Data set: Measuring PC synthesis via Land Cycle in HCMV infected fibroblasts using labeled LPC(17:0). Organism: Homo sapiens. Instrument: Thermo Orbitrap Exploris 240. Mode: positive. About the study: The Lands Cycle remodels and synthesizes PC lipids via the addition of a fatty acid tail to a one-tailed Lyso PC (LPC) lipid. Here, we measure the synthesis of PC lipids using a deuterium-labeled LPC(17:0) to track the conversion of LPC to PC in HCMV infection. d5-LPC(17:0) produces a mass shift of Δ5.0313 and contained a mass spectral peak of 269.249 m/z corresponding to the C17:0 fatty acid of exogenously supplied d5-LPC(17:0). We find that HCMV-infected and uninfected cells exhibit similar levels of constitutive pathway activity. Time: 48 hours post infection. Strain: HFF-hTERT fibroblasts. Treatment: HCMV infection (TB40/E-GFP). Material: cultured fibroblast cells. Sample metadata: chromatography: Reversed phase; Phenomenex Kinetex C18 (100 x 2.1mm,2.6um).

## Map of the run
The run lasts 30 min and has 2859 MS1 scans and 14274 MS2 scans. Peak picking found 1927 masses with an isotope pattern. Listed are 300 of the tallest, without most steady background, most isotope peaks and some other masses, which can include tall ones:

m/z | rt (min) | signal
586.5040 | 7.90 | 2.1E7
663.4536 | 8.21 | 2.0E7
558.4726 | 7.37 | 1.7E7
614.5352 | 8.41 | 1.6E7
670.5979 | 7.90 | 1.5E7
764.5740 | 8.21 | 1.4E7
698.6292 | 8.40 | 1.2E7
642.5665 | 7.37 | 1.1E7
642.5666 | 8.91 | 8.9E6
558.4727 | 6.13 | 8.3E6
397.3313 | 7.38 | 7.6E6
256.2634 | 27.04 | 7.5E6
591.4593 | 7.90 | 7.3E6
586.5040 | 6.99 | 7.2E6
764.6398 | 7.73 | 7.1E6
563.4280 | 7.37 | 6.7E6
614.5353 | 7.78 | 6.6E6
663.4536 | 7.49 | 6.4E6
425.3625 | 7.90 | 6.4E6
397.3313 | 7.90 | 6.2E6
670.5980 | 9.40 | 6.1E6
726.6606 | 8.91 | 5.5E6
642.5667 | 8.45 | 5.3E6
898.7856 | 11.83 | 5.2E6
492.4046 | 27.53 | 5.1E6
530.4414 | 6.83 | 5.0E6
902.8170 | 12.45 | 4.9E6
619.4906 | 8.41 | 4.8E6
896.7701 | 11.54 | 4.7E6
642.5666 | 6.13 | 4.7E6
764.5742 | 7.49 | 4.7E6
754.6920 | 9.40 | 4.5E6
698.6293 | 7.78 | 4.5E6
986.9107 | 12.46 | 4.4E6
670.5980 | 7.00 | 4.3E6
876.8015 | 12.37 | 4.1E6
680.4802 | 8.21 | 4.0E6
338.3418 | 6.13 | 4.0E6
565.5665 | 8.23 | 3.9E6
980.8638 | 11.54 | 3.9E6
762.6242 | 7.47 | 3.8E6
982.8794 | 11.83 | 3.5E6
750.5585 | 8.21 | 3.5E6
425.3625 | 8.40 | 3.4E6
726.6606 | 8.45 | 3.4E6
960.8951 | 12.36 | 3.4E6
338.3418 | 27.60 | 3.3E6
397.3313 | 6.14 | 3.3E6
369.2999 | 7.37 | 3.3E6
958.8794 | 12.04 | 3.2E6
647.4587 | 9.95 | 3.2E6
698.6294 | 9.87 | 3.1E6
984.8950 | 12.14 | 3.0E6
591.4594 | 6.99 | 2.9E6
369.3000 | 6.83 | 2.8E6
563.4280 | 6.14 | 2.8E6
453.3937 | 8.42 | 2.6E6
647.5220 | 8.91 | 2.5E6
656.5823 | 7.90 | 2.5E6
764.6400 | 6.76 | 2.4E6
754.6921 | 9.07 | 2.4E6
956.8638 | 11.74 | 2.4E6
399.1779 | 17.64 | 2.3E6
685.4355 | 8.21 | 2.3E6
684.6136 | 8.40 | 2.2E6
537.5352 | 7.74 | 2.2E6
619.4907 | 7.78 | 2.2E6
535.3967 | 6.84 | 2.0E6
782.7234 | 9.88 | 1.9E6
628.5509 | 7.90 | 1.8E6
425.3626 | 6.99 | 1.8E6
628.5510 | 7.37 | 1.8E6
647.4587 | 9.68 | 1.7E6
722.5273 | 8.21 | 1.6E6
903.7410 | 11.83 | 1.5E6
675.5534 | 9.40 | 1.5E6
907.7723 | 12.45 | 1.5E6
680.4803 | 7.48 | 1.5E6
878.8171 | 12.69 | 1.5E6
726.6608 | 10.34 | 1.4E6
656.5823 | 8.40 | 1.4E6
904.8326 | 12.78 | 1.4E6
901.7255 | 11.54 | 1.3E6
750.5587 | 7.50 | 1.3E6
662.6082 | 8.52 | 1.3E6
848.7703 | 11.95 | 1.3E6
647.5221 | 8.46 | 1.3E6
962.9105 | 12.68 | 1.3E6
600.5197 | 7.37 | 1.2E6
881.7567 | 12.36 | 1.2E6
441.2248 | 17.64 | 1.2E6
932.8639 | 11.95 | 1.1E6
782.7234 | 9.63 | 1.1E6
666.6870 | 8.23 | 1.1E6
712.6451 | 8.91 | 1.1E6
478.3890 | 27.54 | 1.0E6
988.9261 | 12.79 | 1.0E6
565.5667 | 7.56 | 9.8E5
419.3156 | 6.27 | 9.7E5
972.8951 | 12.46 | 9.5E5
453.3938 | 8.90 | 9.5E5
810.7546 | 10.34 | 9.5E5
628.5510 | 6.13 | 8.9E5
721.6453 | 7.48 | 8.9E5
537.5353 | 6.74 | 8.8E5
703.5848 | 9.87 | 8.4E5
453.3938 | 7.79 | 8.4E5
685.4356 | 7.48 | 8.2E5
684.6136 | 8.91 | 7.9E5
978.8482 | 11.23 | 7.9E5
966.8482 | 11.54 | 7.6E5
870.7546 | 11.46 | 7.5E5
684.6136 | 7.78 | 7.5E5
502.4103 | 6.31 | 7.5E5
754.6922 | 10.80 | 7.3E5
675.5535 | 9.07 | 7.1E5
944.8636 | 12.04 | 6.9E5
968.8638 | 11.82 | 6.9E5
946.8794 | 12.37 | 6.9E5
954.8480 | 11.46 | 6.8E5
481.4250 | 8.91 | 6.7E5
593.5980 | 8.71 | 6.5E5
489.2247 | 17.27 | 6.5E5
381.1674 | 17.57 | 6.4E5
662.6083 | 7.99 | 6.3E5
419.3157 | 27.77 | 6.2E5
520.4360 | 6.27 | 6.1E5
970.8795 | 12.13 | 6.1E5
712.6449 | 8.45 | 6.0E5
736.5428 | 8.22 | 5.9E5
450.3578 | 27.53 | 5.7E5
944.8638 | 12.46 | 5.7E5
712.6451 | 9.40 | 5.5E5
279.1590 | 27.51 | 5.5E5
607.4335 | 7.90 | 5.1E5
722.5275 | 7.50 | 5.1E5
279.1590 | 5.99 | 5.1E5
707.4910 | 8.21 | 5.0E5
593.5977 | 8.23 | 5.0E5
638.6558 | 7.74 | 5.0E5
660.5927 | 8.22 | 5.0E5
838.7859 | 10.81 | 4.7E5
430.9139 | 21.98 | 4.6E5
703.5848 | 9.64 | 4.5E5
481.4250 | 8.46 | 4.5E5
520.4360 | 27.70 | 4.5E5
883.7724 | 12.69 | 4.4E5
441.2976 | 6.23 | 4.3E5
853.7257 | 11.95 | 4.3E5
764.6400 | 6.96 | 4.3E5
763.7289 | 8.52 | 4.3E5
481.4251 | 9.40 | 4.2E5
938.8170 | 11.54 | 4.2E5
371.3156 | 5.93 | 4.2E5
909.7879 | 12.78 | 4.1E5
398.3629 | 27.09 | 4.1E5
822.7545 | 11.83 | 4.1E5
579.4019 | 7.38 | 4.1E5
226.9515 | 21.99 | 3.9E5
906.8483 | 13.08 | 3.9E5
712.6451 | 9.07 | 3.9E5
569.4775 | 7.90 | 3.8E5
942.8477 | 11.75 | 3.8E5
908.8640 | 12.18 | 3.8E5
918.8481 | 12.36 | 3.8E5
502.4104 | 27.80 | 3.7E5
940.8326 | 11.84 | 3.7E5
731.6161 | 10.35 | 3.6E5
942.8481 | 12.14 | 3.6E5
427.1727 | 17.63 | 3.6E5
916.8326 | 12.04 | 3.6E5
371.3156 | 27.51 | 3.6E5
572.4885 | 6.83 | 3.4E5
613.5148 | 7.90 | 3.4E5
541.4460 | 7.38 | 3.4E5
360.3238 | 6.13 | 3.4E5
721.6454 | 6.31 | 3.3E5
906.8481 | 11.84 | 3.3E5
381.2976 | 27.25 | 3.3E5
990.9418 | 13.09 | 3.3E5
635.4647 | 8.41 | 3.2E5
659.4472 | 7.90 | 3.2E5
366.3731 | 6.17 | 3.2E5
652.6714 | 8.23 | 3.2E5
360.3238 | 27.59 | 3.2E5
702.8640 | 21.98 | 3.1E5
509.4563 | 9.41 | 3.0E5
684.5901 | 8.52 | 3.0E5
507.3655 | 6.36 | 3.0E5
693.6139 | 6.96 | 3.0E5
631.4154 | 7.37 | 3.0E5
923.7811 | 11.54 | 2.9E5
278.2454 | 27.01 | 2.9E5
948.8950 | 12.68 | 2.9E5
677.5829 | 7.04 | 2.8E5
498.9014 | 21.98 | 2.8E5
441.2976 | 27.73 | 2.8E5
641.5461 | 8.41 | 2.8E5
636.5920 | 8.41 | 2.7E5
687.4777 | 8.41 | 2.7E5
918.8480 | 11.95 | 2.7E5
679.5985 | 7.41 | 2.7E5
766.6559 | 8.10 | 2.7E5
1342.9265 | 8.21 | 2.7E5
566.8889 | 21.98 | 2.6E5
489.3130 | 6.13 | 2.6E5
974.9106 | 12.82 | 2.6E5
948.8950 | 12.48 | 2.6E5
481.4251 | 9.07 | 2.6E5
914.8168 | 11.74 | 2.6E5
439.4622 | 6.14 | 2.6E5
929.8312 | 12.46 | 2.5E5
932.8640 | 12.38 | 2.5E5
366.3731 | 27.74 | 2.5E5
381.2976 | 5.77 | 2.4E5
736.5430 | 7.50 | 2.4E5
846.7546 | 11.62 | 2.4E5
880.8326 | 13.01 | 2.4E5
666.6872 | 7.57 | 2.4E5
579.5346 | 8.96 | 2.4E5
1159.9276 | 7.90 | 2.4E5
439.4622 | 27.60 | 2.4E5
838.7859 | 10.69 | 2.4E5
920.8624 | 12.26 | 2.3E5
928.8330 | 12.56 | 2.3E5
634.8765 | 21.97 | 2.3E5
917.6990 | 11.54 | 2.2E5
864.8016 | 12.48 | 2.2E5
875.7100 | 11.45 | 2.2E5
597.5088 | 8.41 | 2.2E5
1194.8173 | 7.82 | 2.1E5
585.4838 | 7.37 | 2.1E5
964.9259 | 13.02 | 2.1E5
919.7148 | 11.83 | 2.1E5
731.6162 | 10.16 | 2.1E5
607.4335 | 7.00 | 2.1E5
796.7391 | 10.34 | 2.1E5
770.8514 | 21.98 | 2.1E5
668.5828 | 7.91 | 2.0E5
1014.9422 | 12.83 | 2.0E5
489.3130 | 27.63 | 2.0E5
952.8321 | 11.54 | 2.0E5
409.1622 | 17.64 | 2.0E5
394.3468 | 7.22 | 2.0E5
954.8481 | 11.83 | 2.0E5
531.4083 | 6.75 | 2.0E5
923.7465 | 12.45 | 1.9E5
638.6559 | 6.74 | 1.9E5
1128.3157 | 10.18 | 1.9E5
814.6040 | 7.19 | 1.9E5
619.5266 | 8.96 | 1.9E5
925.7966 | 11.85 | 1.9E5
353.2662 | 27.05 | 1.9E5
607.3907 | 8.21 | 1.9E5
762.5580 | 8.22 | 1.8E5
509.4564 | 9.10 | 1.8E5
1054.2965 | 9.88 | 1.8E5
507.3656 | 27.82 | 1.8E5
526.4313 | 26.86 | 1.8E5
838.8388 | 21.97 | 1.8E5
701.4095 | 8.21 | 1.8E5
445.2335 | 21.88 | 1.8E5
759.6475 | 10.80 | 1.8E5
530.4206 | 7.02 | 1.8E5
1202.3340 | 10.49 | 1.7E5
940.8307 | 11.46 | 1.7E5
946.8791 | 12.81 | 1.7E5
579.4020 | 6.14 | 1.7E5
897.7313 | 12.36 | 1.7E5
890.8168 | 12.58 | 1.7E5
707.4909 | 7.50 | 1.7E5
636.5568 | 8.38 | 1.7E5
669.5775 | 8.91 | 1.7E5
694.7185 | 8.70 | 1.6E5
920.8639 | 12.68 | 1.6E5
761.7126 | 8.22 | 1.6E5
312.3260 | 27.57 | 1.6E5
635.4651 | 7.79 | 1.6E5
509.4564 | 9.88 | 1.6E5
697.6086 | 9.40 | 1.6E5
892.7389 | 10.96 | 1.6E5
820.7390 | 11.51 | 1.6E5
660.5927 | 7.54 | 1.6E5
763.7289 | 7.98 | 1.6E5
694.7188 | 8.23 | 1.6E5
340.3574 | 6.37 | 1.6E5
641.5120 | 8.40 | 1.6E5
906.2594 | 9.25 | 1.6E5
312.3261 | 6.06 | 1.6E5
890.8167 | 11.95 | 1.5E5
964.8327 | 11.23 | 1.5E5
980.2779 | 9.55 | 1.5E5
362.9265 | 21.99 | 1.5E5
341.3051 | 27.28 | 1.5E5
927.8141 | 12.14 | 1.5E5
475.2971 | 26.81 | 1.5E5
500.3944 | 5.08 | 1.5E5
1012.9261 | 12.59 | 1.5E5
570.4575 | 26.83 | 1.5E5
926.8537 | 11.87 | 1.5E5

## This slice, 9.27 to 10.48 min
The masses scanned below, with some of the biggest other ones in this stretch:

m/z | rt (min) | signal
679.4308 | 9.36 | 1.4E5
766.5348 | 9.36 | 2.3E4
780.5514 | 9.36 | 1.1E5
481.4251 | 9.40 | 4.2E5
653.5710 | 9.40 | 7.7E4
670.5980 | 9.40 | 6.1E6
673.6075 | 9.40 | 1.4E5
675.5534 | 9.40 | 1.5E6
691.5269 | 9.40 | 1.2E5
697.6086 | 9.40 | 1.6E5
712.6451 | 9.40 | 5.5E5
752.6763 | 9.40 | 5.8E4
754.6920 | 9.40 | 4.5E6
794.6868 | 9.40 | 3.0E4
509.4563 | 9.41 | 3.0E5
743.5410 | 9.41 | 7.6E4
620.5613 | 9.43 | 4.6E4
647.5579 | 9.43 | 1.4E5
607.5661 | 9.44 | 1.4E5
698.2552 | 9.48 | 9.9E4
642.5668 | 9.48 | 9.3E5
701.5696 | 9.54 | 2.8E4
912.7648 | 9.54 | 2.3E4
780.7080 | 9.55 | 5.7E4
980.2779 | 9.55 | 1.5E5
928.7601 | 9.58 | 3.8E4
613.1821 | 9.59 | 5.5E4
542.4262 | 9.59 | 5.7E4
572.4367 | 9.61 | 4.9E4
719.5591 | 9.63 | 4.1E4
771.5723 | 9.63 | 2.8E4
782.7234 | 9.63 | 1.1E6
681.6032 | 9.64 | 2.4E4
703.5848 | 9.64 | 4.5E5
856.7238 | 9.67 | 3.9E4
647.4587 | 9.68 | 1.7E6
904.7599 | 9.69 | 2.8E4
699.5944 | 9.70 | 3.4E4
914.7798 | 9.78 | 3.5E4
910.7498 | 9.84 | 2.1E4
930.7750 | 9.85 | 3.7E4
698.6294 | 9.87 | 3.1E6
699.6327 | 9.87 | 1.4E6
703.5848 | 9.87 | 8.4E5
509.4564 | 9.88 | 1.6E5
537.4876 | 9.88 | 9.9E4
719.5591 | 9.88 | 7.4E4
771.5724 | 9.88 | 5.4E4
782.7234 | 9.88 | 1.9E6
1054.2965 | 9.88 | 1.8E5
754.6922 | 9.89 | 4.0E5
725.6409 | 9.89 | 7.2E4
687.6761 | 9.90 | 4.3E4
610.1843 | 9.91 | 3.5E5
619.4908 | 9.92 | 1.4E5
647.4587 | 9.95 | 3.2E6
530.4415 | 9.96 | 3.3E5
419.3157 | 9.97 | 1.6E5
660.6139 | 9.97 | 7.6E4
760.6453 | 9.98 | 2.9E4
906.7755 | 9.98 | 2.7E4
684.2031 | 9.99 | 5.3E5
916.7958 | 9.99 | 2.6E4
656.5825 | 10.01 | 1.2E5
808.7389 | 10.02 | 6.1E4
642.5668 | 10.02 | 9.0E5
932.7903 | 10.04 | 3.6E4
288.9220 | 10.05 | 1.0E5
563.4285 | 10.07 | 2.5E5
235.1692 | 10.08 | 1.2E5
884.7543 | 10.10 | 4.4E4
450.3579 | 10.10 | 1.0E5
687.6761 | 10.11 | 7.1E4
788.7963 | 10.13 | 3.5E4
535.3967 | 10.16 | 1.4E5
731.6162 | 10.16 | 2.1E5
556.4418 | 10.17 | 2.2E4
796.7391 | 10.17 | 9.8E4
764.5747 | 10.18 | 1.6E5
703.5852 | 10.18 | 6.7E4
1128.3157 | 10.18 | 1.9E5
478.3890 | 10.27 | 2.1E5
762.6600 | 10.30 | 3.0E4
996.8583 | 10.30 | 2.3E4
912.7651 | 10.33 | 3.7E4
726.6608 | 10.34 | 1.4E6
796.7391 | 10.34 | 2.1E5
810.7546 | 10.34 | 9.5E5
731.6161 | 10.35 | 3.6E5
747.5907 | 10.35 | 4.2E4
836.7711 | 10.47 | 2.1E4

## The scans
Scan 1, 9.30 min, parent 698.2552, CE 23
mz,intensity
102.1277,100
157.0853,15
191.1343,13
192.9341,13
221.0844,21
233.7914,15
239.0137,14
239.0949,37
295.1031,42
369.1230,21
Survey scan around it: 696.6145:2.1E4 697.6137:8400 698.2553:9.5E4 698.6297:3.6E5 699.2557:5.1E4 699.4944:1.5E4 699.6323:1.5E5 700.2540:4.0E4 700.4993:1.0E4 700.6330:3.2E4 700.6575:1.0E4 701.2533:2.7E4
No formula scored well. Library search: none. The spectrum may be mixed.

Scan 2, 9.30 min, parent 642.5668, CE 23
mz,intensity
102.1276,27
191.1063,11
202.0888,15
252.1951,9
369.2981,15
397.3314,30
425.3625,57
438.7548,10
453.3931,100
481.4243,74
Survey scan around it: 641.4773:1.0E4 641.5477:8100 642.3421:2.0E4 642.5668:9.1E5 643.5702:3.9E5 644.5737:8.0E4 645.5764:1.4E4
The ion is C38H76NO6+. Likely class: Glycerolipids.
Peak formulas, by exact mass: 481.4243 C30H57O4+ loss of C8H19NO2; 453.3931 C28H53O4+ loss of C10H23NO2; 425.3625 C26H49O4+; 397.3314 C24H45O4+; 252.1951 C15H26NO2+; 191.1063 C12H15O2+

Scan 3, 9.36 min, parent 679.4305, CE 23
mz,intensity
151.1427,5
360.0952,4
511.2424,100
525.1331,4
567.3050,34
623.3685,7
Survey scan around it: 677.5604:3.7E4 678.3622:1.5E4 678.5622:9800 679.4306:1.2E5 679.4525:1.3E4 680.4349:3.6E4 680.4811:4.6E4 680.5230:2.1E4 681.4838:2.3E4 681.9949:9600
Formula C39H53F3N6O ([M+H]+), rings plus double bonds: 15. No structure assigned.
Peak formulas, by exact mass: 623.3685 C35H46F3N6O+ loss of C4H8; 567.3050 C31H38F3N6O+ loss of C8H16; 511.2424 C27H30F3N6O+ loss of C12H24; 360.0952 C21H12F2N3O+

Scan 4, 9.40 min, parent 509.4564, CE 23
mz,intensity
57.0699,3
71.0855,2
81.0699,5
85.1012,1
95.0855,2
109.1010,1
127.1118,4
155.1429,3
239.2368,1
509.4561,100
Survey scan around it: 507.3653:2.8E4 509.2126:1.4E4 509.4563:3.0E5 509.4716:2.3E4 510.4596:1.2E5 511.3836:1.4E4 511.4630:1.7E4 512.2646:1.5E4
The ion is C32H61O4+. May be an in-source fragment.
Peak formulas, by exact mass: 509.4561 C32H61O4+ precursor; 239.2368 C16H31O+; 155.1429 C10H19O+; 127.1118 C8H15O+; 109.1010 C8H13+; 95.0855 C7H11+; 85.1012 C6H13+; 81.0699 C6H9+; 71.0855 C5H11+; 57.0699 C4H9+

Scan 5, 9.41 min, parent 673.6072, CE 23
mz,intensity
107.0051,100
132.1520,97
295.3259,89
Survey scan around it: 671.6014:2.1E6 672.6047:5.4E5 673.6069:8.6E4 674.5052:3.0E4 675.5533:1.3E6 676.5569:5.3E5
Ion formula probably C39H81N2O6+. This ion alone may not settle the call.

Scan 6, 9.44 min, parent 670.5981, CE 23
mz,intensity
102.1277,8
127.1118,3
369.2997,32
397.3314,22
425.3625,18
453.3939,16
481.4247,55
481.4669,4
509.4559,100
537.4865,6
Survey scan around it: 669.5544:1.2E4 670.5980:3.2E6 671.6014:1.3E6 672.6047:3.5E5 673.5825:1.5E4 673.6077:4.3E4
The ion is C40H80NO6+.
Peak formulas, by exact mass: 537.4865 C34H65O4+ loss of C6H15NO2; 509.4559 C32H61O4+ loss of C8H19NO2; 481.4247 C30H57O4+ loss of C10H23NO2; 453.3939 C28H53O4+; 425.3625 C26H49O4+; 397.3314 C24H45O4+; 369.2997 C22H41O4+

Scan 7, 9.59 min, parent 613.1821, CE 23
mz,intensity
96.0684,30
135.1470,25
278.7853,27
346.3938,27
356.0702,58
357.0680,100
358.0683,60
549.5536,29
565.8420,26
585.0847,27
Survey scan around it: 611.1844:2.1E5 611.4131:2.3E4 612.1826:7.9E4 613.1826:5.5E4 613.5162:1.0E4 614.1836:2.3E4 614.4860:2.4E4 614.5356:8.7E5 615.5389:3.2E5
Tentative formulas, best first: C33H29N2O10+ 0.22. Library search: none.

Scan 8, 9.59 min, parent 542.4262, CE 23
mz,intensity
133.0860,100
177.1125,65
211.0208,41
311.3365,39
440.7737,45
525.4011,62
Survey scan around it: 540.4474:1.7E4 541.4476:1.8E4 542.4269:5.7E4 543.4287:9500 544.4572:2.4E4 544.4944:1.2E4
Ion formula probably C27H60NO9+.

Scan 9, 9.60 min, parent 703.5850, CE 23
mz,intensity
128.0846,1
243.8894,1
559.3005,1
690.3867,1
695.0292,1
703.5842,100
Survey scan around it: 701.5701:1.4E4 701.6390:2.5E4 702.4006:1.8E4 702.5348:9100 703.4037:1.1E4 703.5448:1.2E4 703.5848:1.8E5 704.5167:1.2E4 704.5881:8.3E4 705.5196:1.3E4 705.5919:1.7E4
Ion formula probably C42H80NaO6+. This ion alone may not settle the call.

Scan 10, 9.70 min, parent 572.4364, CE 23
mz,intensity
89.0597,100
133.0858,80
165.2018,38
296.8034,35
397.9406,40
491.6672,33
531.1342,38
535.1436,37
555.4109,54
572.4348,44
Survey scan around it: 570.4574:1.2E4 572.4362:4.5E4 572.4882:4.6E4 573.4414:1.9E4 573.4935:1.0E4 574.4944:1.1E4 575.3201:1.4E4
Ion formula probably C28H62NO10+. The call may need more than this one scan. The spectrum may be mixed.
Peak formulas, by exact mass: 572.4348 C28H62NO10+ precursor; 555.4109 C28H59O10+ loss of NH3; 133.0858 C6H13O3+; 89.0597 C4H9O2+
Candidates for C28H58O10 [M+NH4]+, with the chance of each: CCCCCCCCCCOCCOCCOCCOCCOCCOCCOCCOCCOCCO, p=31%; something else, p=69%

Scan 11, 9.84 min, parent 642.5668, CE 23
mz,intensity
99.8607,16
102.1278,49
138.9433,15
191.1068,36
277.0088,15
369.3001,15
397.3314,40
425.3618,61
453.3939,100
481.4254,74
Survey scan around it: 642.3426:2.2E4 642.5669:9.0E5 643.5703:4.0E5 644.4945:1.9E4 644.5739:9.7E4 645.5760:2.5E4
The ion is C38H76NO6+.
Peak formulas, by exact mass: 481.4254 C30H57O4+ loss of C8H19NO2; 453.3939 C28H53O4+ loss of C10H23NO2; 425.3618 C26H49O4+; 397.3314 C24H45O4+; 369.3001 C22H41O4+; 191.1068 C12H15O2+

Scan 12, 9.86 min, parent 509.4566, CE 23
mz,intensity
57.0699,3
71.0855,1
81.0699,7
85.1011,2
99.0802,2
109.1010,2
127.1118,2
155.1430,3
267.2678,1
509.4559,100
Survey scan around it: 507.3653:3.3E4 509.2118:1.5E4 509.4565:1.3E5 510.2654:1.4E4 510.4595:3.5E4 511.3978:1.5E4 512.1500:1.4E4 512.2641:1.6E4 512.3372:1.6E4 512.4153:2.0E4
The ion is C32H61O4+. Likely class: Glycerolipids. May be an in-source fragment.
Peak formulas, by exact mass: 509.4559 C32H61O4+ precursor; 267.2678 C18H35O+; 155.1430 C10H19O+; 127.1118 C8H15O+; 109.1010 C8H13+; 99.0802 C6H11O+; 85.1011 C6H13+; 81.0699 C6H9+; 71.0855 C5H11+; 57.0699 C4H9+

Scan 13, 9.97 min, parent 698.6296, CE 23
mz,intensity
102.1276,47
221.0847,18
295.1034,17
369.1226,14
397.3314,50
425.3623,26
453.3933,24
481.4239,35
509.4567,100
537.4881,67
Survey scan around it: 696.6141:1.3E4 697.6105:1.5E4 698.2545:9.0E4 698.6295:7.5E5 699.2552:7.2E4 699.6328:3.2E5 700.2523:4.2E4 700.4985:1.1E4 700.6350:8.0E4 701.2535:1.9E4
The ion is C42H84NO6+.
Peak formulas, by exact mass: 537.4881 C34H65O4+ loss of C8H19NO2; 509.4567 C32H61O4+ loss of C10H23NO2; 481.4239 C30H57O4+; 453.3933 C28H53O4+; 425.3623 C26H49O4+; 397.3314 C24H45O4+

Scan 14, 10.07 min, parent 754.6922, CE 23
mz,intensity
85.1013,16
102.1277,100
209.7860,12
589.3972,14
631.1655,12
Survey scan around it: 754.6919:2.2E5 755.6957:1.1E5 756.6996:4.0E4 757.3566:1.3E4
Ion formula probably C46H92NO6+.
Peak formulas, by exact mass: 85.1013 C6H13+

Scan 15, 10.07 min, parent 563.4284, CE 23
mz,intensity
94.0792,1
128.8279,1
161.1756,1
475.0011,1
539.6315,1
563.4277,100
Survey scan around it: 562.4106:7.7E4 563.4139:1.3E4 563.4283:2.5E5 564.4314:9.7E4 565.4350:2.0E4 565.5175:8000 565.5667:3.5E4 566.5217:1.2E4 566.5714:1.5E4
The ion is C32H60NaO6+. This ion alone may not settle the call.

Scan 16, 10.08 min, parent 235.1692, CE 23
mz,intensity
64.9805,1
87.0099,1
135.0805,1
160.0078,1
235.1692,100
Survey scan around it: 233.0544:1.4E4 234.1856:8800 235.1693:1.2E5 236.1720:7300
Ion formula probably C15H23O2+.

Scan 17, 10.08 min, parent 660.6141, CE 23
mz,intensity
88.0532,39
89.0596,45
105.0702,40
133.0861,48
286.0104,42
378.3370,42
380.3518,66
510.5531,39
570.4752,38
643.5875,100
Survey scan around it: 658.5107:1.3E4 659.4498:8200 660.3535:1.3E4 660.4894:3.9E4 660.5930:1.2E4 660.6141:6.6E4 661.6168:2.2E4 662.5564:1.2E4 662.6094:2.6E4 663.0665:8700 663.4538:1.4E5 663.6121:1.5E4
Reads as inorganic or metal-containing ion. A better scan would help confirm this.

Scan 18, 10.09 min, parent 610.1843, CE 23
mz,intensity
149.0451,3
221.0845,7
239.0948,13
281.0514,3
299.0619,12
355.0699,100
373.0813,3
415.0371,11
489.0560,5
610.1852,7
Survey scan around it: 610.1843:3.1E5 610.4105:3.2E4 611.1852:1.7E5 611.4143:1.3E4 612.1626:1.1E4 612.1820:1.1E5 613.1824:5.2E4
Reads as siloxane background ion.

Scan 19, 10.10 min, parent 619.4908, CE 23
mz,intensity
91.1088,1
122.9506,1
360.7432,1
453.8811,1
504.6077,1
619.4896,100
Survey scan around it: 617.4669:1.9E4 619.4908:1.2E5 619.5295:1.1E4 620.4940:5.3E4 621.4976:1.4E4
Ion formula probably C36H68NaO6+. A better scan would help confirm this.

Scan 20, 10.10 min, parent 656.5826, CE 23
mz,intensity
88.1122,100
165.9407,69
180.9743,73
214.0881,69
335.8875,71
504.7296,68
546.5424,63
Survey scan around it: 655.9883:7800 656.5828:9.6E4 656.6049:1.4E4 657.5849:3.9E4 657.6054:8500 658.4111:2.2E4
Reads as inorganic or metal-containing ion.

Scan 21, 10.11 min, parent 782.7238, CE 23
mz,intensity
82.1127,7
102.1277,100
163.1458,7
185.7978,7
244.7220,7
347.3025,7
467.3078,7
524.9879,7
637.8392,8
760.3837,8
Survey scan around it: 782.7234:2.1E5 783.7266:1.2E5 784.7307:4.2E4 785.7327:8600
Ion formula probably C48H96NO6+. A better scan would help confirm this.

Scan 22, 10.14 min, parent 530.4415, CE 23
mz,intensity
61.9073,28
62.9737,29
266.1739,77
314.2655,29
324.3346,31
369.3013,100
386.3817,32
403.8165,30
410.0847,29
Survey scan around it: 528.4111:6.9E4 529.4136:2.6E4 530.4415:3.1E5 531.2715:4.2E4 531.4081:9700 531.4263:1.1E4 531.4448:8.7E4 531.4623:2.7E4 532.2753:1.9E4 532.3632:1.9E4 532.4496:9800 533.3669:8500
Ion formula probably C30H60NO6+.

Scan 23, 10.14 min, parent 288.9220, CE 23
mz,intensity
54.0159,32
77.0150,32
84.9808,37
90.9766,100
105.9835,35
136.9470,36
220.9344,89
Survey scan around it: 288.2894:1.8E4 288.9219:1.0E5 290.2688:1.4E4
Reads as inorganic or metal-containing ion.

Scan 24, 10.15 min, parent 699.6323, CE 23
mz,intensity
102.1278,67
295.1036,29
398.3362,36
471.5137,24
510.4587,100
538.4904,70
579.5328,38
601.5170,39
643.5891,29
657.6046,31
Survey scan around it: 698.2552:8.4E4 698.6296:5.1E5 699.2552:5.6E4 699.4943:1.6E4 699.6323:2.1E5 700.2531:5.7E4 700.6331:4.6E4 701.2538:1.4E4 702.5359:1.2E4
The ion is C42H84NO6+. The selected precursor is its M+1 isotope peak.

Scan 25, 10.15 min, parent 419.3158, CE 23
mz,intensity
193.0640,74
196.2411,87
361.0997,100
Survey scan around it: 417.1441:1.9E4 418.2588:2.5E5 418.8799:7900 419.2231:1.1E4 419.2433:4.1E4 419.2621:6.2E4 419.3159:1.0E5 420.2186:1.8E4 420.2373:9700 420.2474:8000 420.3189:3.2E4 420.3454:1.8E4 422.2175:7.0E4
Ion formula probably C26H43O4+. A better scan would help confirm this. The spectrum may be mixed.

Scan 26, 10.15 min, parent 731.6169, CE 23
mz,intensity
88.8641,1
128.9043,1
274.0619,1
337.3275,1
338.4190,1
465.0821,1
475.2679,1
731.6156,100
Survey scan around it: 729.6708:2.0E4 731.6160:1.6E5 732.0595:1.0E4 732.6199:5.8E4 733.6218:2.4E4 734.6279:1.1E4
The ion is C44H84NaO6+. This ion alone may not settle the call.

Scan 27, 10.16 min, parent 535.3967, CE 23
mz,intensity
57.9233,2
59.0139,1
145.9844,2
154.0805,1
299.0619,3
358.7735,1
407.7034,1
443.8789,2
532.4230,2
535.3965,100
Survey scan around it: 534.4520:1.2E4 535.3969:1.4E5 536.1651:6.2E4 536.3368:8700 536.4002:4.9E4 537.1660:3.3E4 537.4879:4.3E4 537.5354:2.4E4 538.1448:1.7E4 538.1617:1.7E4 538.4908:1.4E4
Ion formula probably C30H56NaO6+. This ion alone may not settle the call.

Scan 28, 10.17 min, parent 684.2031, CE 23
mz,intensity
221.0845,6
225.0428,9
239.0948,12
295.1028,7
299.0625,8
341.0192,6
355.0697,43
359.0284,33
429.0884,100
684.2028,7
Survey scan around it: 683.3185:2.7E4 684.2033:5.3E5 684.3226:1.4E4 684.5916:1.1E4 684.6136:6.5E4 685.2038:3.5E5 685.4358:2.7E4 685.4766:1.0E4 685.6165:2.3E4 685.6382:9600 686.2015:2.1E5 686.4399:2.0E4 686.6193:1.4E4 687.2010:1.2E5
Reads as siloxane background ion.

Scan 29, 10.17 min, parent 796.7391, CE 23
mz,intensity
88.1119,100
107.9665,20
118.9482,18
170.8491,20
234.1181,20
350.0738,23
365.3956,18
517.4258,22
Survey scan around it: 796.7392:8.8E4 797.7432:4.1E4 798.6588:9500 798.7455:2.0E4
Ion formula probably C49H98NO6+.

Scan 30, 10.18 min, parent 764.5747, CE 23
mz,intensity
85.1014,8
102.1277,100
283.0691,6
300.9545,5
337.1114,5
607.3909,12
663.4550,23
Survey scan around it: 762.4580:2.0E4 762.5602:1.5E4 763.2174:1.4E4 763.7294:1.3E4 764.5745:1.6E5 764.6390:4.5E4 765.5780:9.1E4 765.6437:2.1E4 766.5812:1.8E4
No formula scored well. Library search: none.

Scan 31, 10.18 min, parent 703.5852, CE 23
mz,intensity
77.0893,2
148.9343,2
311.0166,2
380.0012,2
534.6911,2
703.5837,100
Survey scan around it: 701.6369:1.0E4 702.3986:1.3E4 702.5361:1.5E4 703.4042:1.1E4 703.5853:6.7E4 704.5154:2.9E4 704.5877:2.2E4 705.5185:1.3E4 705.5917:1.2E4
The ion is C42H80NaO6+. This ion alone may not settle the call.

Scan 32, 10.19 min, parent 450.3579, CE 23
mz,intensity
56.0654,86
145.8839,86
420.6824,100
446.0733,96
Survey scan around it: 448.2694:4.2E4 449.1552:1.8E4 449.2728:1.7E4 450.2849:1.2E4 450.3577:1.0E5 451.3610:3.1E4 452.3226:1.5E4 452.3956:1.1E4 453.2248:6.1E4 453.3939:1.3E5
Ion formula probably C27H48NO4+. A better scan would help confirm this. Much of the strong signal is not assigned to this ion.

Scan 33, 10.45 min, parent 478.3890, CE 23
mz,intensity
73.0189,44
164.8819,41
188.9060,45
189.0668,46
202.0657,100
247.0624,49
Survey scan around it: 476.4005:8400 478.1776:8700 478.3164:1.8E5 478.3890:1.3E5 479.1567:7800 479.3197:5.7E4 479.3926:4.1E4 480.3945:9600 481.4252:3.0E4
Ion formula probably C29H52NO4+. A better scan would help confirm this. Much of the strong signal is not assigned to this ion. The spectrum may be mixed.

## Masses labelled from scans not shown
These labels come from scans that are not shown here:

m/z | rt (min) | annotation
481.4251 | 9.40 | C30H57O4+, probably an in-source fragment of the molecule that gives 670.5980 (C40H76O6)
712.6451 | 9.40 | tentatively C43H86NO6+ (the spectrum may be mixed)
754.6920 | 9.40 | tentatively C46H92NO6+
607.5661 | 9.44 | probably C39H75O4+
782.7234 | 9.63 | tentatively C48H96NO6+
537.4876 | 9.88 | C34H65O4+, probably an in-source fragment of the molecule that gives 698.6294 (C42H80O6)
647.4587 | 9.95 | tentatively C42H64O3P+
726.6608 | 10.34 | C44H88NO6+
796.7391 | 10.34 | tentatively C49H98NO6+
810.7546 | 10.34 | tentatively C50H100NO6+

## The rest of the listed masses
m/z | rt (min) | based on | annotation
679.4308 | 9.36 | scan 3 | probably C39H53F3N6O [M+H]+
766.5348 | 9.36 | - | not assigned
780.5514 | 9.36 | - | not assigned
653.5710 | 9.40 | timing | probably [M+H]+ of the molecule that gives 670.5980 (C40H76O6)
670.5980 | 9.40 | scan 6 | C40H80NO6+, which with 653.5710, 675.5534, 691.5269, 481.4251 and 509.4563 fits [M+NH4]+ of C40H76O6
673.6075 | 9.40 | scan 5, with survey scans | probably an isotope peak of 670.5980, and not the ion that its scan alone suggests
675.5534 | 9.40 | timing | probably [M+Na]+ of the molecule that gives 670.5980 (C40H76O6)
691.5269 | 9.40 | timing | probably [M+K]+ of the molecule that gives 670.5980 (C40H76O6)
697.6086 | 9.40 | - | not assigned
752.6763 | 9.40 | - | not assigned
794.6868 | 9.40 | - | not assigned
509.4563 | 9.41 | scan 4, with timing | C32H61O4+, probably an in-source fragment of the molecule that gives 670.5980 (C40H76O6)
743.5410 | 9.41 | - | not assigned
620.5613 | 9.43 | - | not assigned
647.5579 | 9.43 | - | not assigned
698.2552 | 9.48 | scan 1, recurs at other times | not assigned (perhaps background, or a peak's tail)
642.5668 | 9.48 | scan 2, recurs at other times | C38H76NO6+ (perhaps background, or a peak's tail)
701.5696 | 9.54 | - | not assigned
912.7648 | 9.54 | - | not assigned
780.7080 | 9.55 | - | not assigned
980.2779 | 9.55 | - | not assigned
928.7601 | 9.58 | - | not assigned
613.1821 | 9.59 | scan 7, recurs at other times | not assigned (perhaps background, or a peak's tail)
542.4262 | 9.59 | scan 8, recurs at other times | tentatively C27H60NO9+ (perhaps background, or a peak's tail)
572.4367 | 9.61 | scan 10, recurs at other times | tentatively C28H62NO10+ (the spectrum may be mixed) (perhaps background, or a peak's tail)
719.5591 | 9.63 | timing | probably [M+K]+ of the molecule that gives 703.5848 (tentatively C42H80O6)
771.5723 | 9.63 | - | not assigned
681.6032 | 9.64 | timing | probably [M+H]+ of the molecule that gives 703.5848 (tentatively C42H80O6)
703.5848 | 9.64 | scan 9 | tentatively C42H80NaO6+, which with 681.6032 and 719.5591 fits [M+Na]+ of C42H80O6
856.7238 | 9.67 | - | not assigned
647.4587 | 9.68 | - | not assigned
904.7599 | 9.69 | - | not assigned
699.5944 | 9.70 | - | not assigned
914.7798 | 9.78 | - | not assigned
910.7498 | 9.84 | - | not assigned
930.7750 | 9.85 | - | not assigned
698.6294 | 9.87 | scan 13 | C42H84NO6+, which with 703.5848, 719.5591, 509.4564 and 537.4876 fits [M+NH4]+ of C42H80O6
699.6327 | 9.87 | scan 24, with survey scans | probably an isotope peak of 698.6294
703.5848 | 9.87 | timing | probably [M+Na]+ of the molecule that gives 698.6294 (C42H80O6)
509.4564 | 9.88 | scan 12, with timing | C32H61O4+, probably an in-source fragment of the molecule that gives 698.6294 (C42H80O6)
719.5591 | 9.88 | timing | probably [M+K]+ of the molecule that gives 698.6294 (C42H80O6)
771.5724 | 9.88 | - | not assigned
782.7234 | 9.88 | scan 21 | tentatively C48H96NO6+
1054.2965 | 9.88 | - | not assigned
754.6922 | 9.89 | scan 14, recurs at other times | tentatively C46H92NO6+ (perhaps background, or a peak's tail)
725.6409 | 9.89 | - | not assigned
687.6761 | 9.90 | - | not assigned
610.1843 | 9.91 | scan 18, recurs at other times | probably a siloxane background ion (perhaps background, or a peak's tail)
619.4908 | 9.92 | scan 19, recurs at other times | tentatively C36H68NaO6+ (perhaps background, or a peak's tail)
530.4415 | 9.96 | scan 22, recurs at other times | tentatively C30H60NO6+ (perhaps background, or a peak's tail)
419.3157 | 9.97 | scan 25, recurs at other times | tentatively C26H43O4+ (the spectrum may be mixed) (perhaps background, or a peak's tail)
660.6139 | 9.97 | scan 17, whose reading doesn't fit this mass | not assigned
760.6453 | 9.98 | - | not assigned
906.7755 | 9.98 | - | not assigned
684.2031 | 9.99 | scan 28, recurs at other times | probably a siloxane background ion (perhaps background, or a peak's tail)
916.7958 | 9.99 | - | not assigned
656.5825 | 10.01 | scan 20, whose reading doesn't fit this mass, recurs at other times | not assigned (perhaps background, or a peak's tail)
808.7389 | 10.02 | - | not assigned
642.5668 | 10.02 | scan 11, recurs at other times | C38H76NO6+ (perhaps background, or a peak's tail)
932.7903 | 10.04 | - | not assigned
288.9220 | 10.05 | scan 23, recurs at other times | probably an inorganic or metal-containing ion (perhaps background, or a peak's tail)
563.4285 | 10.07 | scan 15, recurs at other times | probably C32H60NaO6+ (perhaps background, or a peak's tail)
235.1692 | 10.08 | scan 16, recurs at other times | tentatively C15H23O2+ (perhaps background, or a peak's tail)
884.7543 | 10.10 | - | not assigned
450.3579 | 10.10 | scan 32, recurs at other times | tentatively C27H48NO4+ (the spectrum may be mixed) (perhaps background, or a peak's tail)
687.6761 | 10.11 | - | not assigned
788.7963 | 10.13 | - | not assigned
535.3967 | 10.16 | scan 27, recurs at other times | tentatively C30H56NaO6+ (perhaps background, or a peak's tail)
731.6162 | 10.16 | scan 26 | probably C44H84NaO6+
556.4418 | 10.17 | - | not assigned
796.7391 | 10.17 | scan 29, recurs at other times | tentatively C49H98NO6+ (perhaps background, or a peak's tail)
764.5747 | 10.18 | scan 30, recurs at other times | not assigned (perhaps background, or a peak's tail)
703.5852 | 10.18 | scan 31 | probably C42H80NaO6+
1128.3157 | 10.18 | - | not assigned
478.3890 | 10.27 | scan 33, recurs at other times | tentatively C29H52NO4+ (the spectrum may be mixed) (perhaps background, or a peak's tail)
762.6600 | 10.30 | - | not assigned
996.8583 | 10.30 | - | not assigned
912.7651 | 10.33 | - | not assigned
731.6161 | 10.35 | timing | probably [M+Na]+ of the molecule that gives 726.6608 (C44H84O6)
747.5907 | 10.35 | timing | probably [M+K]+ of the molecule that gives 726.6608 (C44H84O6)
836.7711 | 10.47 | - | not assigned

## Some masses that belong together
- At 9.40 min, 6 masses probably come from one molecule, C40H76O6: 670.5980 [M+NH4]+, 653.5710 [M+H]+, 675.5534 [M+Na]+, 691.5269 [M+K]+, 481.4251 fragment and 509.4563 fragment.
- At 9.64 min, 3 masses probably come from one molecule, C42H80O6: 703.5848 [M+Na]+, 681.6032 [M+H]+ and 719.5591 [M+K]+.
- At 9.87 min, 5 masses probably come from one molecule, C42H80O6: 698.6294 [M+NH4]+, 703.5848 [M+Na]+, 719.5591 [M+K]+, 509.4564 fragment and 537.4876 fragment.
- At 10.34 min, 3 masses probably come from one molecule, C44H84O6: 726.6608 [M+NH4]+, 731.6161 [M+Na]+ and 747.5907 [M+K]+.